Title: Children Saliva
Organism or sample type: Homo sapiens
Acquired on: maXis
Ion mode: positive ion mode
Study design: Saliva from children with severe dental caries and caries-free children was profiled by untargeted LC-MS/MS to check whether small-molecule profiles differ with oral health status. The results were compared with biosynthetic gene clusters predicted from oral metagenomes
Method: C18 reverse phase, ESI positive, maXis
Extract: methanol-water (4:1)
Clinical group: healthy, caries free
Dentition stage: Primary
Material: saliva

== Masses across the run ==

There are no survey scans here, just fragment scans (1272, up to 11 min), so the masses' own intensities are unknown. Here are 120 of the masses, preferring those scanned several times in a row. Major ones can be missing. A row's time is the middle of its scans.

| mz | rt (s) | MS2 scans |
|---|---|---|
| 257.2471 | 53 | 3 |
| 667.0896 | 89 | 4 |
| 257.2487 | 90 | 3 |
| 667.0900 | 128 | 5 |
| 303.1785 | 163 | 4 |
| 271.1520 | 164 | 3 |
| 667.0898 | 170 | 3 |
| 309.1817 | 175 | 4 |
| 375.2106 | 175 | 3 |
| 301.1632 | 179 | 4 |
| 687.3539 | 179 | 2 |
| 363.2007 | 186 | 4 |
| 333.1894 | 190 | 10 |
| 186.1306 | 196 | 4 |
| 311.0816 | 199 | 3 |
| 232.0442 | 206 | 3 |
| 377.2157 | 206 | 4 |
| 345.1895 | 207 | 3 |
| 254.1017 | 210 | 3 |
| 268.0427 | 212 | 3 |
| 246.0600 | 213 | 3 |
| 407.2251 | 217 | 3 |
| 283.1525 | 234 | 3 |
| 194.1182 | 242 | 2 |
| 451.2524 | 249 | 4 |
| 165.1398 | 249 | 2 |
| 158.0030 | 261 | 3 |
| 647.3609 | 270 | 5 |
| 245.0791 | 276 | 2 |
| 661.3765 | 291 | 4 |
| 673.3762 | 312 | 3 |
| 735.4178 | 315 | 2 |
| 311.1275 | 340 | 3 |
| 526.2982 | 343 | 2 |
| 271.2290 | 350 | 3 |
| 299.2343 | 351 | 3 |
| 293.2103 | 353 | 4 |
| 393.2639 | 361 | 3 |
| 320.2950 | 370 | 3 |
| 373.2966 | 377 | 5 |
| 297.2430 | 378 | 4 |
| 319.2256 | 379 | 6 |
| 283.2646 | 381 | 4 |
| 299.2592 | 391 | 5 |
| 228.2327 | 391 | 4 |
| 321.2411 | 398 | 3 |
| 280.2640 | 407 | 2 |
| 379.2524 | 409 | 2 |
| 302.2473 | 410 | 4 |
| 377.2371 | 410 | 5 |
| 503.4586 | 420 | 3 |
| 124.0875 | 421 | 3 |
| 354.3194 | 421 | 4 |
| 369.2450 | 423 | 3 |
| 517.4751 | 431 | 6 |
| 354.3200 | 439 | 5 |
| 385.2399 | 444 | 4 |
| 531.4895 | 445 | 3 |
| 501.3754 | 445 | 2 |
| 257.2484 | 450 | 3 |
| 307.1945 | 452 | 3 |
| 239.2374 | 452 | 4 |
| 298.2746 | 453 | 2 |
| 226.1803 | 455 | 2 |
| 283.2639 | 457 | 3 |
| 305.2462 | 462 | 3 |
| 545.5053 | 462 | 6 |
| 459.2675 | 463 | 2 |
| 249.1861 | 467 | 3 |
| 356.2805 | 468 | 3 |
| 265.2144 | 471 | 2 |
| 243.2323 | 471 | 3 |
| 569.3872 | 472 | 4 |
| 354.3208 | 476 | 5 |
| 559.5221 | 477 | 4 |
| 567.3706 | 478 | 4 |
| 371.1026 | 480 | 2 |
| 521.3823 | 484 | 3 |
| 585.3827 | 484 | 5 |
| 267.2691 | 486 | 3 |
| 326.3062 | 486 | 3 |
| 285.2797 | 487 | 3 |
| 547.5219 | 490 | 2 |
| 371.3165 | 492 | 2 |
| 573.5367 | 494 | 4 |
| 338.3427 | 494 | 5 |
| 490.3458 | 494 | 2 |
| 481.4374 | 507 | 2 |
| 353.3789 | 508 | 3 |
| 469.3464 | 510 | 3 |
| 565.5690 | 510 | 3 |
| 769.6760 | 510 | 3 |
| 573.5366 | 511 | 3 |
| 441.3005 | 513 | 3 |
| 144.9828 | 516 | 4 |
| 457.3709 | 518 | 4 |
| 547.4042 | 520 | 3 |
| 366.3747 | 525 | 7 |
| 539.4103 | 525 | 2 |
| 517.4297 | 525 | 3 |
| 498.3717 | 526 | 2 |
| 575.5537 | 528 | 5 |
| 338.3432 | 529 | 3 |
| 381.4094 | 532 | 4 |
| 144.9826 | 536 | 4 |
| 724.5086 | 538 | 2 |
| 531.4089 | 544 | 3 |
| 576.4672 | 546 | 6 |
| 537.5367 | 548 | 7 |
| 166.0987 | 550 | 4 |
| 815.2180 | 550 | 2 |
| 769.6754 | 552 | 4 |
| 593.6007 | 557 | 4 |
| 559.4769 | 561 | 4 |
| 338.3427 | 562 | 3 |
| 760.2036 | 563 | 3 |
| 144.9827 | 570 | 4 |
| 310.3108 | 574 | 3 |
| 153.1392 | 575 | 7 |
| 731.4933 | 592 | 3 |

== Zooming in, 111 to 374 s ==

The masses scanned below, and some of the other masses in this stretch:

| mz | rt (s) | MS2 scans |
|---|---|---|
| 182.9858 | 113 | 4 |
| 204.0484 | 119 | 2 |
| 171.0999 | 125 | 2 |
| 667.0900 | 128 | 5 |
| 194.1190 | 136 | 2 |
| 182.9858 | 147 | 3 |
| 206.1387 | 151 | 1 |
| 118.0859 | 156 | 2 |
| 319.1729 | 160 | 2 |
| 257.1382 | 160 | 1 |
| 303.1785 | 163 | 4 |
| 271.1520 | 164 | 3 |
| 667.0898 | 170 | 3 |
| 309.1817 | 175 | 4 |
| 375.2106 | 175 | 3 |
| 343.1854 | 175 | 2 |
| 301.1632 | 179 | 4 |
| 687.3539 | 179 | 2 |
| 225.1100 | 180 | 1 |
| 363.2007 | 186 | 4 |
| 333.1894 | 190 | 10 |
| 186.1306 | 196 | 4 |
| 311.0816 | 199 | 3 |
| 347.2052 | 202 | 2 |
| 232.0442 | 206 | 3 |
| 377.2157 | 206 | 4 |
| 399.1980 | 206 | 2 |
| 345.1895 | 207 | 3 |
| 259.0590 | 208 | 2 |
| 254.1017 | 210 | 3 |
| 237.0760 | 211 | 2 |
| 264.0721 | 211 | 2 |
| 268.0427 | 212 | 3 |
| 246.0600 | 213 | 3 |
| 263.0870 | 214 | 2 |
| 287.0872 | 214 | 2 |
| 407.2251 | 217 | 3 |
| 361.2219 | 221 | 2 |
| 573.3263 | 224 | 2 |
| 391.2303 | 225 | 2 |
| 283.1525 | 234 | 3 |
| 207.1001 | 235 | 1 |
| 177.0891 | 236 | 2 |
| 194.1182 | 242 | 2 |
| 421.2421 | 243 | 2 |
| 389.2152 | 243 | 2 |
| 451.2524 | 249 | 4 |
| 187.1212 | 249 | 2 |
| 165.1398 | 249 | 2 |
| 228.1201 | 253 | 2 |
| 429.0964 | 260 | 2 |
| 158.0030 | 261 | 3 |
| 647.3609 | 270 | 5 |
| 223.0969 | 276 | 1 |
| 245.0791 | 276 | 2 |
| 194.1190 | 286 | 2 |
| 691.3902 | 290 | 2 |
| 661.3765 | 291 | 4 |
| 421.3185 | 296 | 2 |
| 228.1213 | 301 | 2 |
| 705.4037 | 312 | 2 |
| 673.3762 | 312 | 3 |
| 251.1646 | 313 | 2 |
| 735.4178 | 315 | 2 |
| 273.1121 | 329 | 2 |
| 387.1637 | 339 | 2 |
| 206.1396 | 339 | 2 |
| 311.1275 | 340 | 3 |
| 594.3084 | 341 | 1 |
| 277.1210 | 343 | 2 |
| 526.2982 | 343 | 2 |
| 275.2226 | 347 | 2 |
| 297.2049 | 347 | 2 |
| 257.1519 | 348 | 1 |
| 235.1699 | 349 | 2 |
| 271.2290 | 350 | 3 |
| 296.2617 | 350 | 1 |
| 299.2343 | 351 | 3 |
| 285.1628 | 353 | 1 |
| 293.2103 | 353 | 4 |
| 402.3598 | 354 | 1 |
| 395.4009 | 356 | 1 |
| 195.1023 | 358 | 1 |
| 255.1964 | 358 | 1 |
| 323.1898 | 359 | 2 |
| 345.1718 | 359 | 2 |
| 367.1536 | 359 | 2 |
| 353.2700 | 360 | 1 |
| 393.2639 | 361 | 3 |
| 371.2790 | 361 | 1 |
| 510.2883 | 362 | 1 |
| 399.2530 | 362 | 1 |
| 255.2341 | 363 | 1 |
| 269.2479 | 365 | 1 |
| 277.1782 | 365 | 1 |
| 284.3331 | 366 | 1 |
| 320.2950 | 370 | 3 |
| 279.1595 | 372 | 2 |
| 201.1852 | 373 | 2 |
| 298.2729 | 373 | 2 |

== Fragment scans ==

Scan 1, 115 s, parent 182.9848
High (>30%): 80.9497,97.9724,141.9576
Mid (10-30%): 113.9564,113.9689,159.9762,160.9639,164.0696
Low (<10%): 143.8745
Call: Likely inorganic or metal-containing ion. A better scan would help confirm this. (p = 0.74)

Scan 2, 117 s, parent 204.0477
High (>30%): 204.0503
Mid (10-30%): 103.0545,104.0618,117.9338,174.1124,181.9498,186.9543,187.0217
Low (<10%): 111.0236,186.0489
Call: Tentative composition C8H11FNO2S+. A better scan would help confirm this.

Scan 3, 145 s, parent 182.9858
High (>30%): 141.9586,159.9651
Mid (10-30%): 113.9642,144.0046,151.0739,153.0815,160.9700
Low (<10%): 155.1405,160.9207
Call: Likely inorganic or metal-containing ion. (p = 0.80)

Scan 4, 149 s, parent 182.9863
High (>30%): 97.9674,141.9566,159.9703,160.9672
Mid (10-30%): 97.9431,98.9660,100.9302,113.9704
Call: Likely inorganic or metal-containing ion. (p = 0.80)

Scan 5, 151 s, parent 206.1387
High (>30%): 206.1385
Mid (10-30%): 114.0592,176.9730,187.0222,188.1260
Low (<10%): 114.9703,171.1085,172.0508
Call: Tentative composition C9H20NO4+.

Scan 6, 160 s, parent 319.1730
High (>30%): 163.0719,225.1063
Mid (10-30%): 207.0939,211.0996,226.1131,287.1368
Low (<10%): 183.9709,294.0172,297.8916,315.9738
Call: Tentative composition C11H23N6O5+. (p = 0.53).
Peaks: 226.1131 = C5H16N5O5+
Ranked candidates for C11H22N6O5 [M+H]+: COCN(CO)c1nc(NCO)nc(N(COC)COC)n1 (12%) | CCN(CO)c1nc(N(CO)CO)nc(N(CO)COC)n1 (4%) | COCNc1nc(N(CO)COC)nc(N(CO)COC)n1 (4%) | something else (80%)

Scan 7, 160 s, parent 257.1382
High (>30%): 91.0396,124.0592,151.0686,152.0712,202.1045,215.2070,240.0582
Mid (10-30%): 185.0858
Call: Tentative composition C13H21O5+. A better scan would help confirm this.

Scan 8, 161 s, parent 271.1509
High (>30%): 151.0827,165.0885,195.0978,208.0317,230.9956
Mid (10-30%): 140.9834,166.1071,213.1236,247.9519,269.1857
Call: Tentative composition C10H19N6O3+. This ion alone may not settle the call. Much of the strong signal is not assigned to this ion.

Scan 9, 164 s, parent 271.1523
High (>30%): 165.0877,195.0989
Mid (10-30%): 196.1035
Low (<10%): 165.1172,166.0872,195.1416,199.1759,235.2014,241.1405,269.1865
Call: Tentative composition C10H19N6O3+. This ion alone may not settle the call. (p = 0.76).
Peaks: 165.0877 = C6H9N6+ | 195.0989 = C7H11N6O+ | 241.1405 = C9H17N6O2+

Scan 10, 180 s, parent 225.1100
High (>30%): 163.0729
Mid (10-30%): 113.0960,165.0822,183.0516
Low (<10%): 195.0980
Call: Composition C10H18NaO4+; not identified further. (p = 0.92).
Peaks: 113.0960 = C7H13O+ | 163.0729 = C8H12NaO2+ | 195.0980 = C9H16NaO3+

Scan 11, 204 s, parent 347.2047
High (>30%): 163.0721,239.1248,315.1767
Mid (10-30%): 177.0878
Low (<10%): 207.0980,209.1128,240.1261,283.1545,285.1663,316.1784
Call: [M+H]+ of C13H26N6O5; best candidate, uncertain: COCNc1nc(N(COC)COC)nc(N(COC)COC)n1. (p = 0.68).
Peaks: 207.0980 = C7H15N2O5+ | 209.1128 = C7H17N2O5+ | 239.1248 = C11H17N3O3+• | 285.1663 = C11H21N6O3+ | 315.1767 = C12H23N6O4+
Ranked candidates for C13H26N6O5 [M+H]+: COCNc1nc(N(COC)COC)nc(N(COC)COC)n1 (68%) | something else (32%)

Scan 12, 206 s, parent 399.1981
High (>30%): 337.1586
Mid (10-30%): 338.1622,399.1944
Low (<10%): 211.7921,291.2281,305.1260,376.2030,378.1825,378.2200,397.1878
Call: Likely COCN(CO)c1nc(N(COC)COC)nc(N(COC)COC)n1 (C14H28N6O6, [M+Na]+). This ion alone may not settle the call. (p = 0.72).
Peaks: 337.1586 = C12H22N6NaO4+

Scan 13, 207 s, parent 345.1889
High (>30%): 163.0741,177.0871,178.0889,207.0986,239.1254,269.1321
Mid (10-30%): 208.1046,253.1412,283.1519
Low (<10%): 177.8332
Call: No confident formula. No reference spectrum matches.

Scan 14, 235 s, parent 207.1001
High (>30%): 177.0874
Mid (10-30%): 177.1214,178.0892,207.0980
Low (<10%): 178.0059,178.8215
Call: Composition C8H11N6O+; not identified further. May be an in-source fragment. (p = 0.92).
Peaks: 177.0874 = C7H9N6+ | 207.0980 = precursor

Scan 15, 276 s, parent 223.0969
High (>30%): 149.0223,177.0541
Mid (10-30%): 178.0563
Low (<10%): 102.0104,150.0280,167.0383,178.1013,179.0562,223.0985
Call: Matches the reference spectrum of Diethyl phthalate. Formula C12H14O4, ion [M+H]+, structure CCOC(=O)c1ccccc1C(=O)OCC.
Peaks: 149.0223 = C8H5O3+ | 177.0541 = C10H9O3+ | 223.0985 = precursor

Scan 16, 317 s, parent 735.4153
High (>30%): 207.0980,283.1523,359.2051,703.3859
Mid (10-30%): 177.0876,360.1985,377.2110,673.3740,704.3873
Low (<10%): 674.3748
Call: Formula only (level 4): C42H51FN8O3, [M+H]+.
Peaks: 177.0876 = C7H9N6+ | 207.0980 = C8H11N6O+ | 283.1523 = C11H19N6O3+ | 360.1985 = C21H27FNO3+ | 673.3740 = C40H46FN8O+ | 703.3859 = C41H48FN8O2+

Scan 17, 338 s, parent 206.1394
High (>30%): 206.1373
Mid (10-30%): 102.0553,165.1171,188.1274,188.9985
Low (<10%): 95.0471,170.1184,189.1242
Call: Ion C9H20NO4+, likely [M+H]+ of C9H19NO4; structure open. (p = 0.93).
Peaks: 102.0553 = C4H8NO2+ | 170.1184 = C9H16NO2+ | 188.1274 = C9H18NO3+ | 206.1373 = precursor
Ranked candidates for C9H19NO4 [M+H]+: Dexpanthenol, CC(C)(CO)C(O)C(=O)NCCCO (19%) | CCCC(O)C1NC(CO)C(O)C1O (5%) | something else (76%)

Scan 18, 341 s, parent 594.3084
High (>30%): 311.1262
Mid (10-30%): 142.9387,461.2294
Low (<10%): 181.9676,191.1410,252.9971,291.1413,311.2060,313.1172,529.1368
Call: Candidate ion formulas, none certain: C29H49NNaO8S+, score 0.11. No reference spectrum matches.

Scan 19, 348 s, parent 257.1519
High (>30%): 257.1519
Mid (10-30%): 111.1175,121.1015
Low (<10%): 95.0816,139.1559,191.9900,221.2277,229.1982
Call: Tentative composition C15H22NaO2+.

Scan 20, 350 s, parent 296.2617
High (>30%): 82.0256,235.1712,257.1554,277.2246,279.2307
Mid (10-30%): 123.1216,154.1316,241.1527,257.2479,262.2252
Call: No confident formula. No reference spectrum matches.

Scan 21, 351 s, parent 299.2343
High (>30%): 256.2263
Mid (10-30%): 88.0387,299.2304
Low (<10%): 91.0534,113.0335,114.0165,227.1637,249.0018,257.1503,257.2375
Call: Small ions: 88.0387 C3H6NO2+. Candidate ion formulas, none certain: C16H31N2O3+, score 0.37. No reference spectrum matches.

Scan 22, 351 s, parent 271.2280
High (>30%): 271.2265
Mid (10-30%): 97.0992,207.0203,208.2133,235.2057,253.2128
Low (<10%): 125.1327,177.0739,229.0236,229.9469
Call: Tentative composition C16H31O3+. A better scan would help confirm this.

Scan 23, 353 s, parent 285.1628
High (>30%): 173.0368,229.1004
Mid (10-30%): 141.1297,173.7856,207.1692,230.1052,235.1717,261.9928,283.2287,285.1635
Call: Tentative composition C15H26O3P+. A better scan would help confirm this.

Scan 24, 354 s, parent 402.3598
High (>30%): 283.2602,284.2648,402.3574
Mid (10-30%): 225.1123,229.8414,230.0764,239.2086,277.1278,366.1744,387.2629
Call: Composition C23H48NO4+; not identified further. A better scan would help confirm this. Much of the strong signal is not assigned to this ion.

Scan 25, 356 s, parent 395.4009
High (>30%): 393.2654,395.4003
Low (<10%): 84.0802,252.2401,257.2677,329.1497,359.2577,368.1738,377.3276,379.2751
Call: Tentative composition C25H51N2O+. A better scan would help confirm this.

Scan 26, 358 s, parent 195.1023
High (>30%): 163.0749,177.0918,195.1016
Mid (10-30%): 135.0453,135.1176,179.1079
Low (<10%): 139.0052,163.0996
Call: Composition C11H15O3+; not identified further. (p = 0.99).
Peaks: 163.0749 = C10H11O2+ | 177.0918 = C11H13O2+ | 195.1016 = precursor
Ranked candidates for C11H14O3 [M+H]+: Zingerone, COc1cc(CCC(C)=O)ccc1O (19%) | something else (81%)

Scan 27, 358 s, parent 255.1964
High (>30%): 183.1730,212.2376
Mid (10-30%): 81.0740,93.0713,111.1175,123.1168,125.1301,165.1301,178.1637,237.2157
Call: Tentative composition C15H27O3+. Much of the strong signal is not assigned to this ion.

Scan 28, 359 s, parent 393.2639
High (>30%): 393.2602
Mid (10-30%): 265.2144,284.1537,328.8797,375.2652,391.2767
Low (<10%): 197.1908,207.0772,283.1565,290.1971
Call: Tentative composition C21H38NaO5+. This ion alone may not settle the call.

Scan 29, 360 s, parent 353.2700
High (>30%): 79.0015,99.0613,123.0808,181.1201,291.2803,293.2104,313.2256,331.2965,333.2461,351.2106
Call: Tentative composition C21H37O4+. This ion alone may not settle the call. Much of the strong signal is not assigned to this ion.

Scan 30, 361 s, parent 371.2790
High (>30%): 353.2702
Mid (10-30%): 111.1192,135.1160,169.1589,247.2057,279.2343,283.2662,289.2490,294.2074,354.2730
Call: Tentative composition C21H39O5+.

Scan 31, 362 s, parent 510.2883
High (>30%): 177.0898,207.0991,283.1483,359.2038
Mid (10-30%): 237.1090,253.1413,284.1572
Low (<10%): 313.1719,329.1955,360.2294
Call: No confident formula. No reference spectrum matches.

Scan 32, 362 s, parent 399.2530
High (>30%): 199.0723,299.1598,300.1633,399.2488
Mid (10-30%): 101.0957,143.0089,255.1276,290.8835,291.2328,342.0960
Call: Likely Tri(butoxyethyl)phosphate, CCCCOCCOP(=O)(OCCOCCCC)OCCOCCCC (C18H39O7P, [M+H]+). A better scan would help confirm this. (p = 0.89).
Peaks: 101.0957 = C6H13O+ from *CCOCCCC | 199.0723 = C6H16O5P+ | 299.1598 = C12H28O6P+ from *OP(=O)(OCCOCCCC)OCCOCCCC | 399.2488 = precursor
Ranked candidates for C18H39O7P [M+H]+: Tri(butoxyethyl)phosphate, CCCCOCCOP(=O)(OCCOCCCC)OCCOCCCC (89%) | something else (11%)

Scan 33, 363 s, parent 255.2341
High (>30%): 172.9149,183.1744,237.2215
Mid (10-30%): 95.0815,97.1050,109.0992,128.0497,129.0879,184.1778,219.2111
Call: Tentative composition C16H31O2+. This spectrum alone may not be enough to confirm it. Much of the strong signal is not assigned to this ion.

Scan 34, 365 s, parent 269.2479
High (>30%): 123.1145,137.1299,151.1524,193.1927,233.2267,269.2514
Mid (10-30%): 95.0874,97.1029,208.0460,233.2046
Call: Losses from the precursor: 2 H2O to 233.2267. No confident formula. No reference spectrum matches.

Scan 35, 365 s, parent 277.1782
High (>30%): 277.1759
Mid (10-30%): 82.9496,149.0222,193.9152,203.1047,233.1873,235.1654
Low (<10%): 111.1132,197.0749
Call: Tentative composition C15H26NaO3+.

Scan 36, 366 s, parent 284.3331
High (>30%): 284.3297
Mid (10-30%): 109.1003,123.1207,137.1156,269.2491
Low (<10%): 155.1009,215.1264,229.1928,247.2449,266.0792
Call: Tentative composition C19H42N+. A better scan would help confirm this.

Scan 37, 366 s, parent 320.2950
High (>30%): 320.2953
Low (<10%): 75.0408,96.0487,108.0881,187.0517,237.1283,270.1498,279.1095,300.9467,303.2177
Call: Tentative composition C21H38NO+. A better scan would help confirm this.

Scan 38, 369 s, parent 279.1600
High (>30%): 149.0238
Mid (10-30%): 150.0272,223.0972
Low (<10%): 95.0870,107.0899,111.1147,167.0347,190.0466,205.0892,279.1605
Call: Ion C16H23O4+, likely [M+H]+ of C16H22O4; structure open. (p = 1.00).
Peaks: 149.0238 = C8H5O3+ | 223.0972 = C12H15O4+ | 279.1605 = precursor
Ranked candidates for C16H22O4 [M+H]+: Dibutyl phthalate, CCCCOC(=O)c1ccccc1C(=O)OCCCC (12%) | Diisobutyl phthalate, CC(C)COC(=O)c1ccccc1C(=O)OCC(C)C (4%) | Octyl hydrogen phthalate, CCCCCCCCOC(=O)c1ccccc1C(=O)O (4%) | something else (80%)

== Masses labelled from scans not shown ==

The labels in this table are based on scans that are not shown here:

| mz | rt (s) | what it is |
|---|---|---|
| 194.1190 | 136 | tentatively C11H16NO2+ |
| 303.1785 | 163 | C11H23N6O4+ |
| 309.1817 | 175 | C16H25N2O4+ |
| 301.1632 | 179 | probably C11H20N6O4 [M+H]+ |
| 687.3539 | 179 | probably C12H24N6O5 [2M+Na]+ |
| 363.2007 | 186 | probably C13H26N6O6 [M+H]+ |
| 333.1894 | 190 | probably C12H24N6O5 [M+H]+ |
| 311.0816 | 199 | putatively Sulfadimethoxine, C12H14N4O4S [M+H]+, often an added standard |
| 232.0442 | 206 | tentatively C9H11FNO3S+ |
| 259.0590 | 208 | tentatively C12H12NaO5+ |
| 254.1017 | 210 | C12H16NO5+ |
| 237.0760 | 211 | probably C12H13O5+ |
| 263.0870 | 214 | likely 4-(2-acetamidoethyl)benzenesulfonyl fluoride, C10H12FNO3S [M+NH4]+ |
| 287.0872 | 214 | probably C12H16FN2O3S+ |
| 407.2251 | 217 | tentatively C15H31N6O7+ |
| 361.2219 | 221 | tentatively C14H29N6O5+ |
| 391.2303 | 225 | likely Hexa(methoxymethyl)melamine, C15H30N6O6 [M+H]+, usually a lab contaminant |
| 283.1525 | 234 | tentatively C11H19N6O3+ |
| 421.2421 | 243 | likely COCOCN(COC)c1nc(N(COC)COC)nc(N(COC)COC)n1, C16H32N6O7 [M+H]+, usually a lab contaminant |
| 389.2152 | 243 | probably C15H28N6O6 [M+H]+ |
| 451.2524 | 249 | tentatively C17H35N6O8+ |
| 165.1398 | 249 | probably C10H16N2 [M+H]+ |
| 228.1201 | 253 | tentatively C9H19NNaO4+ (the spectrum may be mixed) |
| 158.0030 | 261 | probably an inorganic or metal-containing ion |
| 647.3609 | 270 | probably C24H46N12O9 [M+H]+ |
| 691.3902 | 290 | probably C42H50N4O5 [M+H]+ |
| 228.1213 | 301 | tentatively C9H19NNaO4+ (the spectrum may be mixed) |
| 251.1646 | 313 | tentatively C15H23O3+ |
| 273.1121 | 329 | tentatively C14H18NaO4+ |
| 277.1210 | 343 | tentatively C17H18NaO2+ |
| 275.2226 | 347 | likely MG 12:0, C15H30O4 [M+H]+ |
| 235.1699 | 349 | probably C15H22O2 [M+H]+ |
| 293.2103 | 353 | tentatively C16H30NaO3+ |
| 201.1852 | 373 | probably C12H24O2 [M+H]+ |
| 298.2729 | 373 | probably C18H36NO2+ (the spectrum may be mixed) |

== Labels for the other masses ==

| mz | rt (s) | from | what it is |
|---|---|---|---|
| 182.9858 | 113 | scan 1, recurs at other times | probably an inorganic or metal-containing ion (perhaps background, or a peak's tail) |
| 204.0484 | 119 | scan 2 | tentatively C8H11FNO2S+ |
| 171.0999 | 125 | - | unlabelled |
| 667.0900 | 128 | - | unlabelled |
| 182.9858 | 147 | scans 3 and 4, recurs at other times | probably an inorganic or metal-containing ion (perhaps background, or a peak's tail) |
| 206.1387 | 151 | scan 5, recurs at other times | tentatively C9H20NO4+ (perhaps background, or a peak's tail) |
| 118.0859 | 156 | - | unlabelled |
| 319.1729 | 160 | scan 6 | tentatively C11H23N6O5+ |
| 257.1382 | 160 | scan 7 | tentatively C13H21O5+ |
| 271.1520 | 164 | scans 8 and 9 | tentatively C10H19N6O3+ (the spectrum may be mixed) |
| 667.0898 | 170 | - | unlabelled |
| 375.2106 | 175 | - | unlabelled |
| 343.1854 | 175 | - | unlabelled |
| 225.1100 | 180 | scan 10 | C10H18NaO4+ |
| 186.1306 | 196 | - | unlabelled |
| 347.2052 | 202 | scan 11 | tentatively COCNc1nc(N(COC)COC)nc(N(COC)COC)n1, C13H26N6O5 [M+H]+, usually a lab contaminant |
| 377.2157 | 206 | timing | probably [M+H]+ of the molecule that gives 399.1980 (likely COCN(CO)c1nc(N(COC)COC)nc(N(COC)COC)n1), usually a lab contaminant |
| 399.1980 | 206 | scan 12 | likely COCN(CO)c1nc(N(COC)COC)nc(N(COC)COC)n1, C14H28N6O6 [M+Na]+, usually a lab contaminant |
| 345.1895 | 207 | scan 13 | unlabelled |
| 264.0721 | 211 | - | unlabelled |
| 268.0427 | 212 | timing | probably [M+Na]+ of the molecule that gives 263.0870 (likely 4-(2-acetamidoethyl)benzenesulfonyl fluoride) |
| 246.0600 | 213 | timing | probably [M+H]+ of the molecule that gives 263.0870 (likely 4-(2-acetamidoethyl)benzenesulfonyl fluoride) |
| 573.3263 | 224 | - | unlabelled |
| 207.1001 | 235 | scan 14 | probably C8H11N6O+ |
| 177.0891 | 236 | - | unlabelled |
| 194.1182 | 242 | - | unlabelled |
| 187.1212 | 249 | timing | probably [M+Na]+ of the molecule that gives 165.1398 (C10H16N2) |
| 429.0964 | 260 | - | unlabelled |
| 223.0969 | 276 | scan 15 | putatively Diethyl phthalate, C12H14O4 [M+H]+, usually a lab contaminant |
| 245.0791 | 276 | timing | probably [M+Na]+ of the molecule that gives 223.0969 (putatively Diethyl phthalate), usually a lab contaminant |
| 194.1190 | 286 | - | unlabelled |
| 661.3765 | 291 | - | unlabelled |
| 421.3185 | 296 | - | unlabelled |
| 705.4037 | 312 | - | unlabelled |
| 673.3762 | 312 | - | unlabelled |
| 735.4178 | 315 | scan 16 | probably C42H51FN8O3 [M+H]+ |
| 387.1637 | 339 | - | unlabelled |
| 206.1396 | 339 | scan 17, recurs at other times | probably C9H19NO4 [M+H]+ (perhaps background, or a peak's tail) |
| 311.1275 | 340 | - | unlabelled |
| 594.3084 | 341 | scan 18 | unlabelled |
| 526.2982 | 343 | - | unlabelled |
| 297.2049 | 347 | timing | probably [M+Na]+ of the molecule that gives 275.2226 (likely MG 12:0) |
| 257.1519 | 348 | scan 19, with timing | probably [M+Na]+ of the molecule that gives 235.1699 (C15H22O2) |
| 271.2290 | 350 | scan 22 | tentatively C16H31O3+ |
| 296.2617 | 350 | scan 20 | unlabelled |
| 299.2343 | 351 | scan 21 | unlabelled |
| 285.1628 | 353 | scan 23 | tentatively C15H26O3P+ |
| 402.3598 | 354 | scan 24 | probably C23H48NO4+ (the spectrum may be mixed) |
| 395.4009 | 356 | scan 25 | tentatively C25H51N2O+ |
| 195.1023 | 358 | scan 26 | C11H15O3+ |
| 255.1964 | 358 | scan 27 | tentatively C15H27O3+ (the spectrum may be mixed) |
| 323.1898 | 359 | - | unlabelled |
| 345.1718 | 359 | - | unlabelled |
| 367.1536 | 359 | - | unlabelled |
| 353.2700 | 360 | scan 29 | tentatively C21H37O4+ (the spectrum may be mixed) |
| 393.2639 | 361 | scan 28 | tentatively C21H38NaO5+ |
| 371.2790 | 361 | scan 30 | tentatively C21H39O5+ |
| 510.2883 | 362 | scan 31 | unlabelled |
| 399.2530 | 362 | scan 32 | likely Tri(butoxyethyl)phosphate, C18H39O7P [M+H]+, usually a lab contaminant |
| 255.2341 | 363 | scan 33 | tentatively C16H31O2+ (the spectrum may be mixed) |
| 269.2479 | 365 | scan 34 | unlabelled |
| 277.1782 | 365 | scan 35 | tentatively C15H26NaO3+ |
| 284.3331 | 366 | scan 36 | tentatively C19H42N+ |
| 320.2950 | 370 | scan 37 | tentatively C21H38NO+ |
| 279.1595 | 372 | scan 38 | probably C16H22O4 [M+H]+ |

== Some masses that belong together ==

- At 206 s, 2 masses probably come from one molecule, likely COCN(CO)c1nc(N(COC)COC)nc(N(COC)COC)n1 (C14H28N6O6), usually a lab contaminant: 399.1980 [M+Na]+ and 377.2157 [M+H]+.
- At 214 s, 3 masses probably come from one molecule, likely 4-(2-acetamidoethyl)benzenesulfonyl fluoride (C10H12FNO3S): 263.0870 [M+NH4]+, 246.0600 [M+H]+ and 268.0427 [M+Na]+.
- At 249 s, 2 masses probably come from one molecule, C10H16N2: 165.1398 [M+H]+ and 187.1212 [M+Na]+.
- At 276 s, 2 masses probably come from one molecule, putatively Diethyl phthalate (C12H14O4), usually a lab contaminant: 223.0969 [M+H]+ and 245.0791 [M+Na]+.
- At 347 s, 2 masses probably come from one molecule, likely MG 12:0 (C15H30O4): 275.2226 [M+H]+ and 297.2049 [M+Na]+.
- At 349 s, 2 masses probably come from one molecule, C15H22O2: 235.1699 [M+H]+ and 257.1519 [M+Na]+.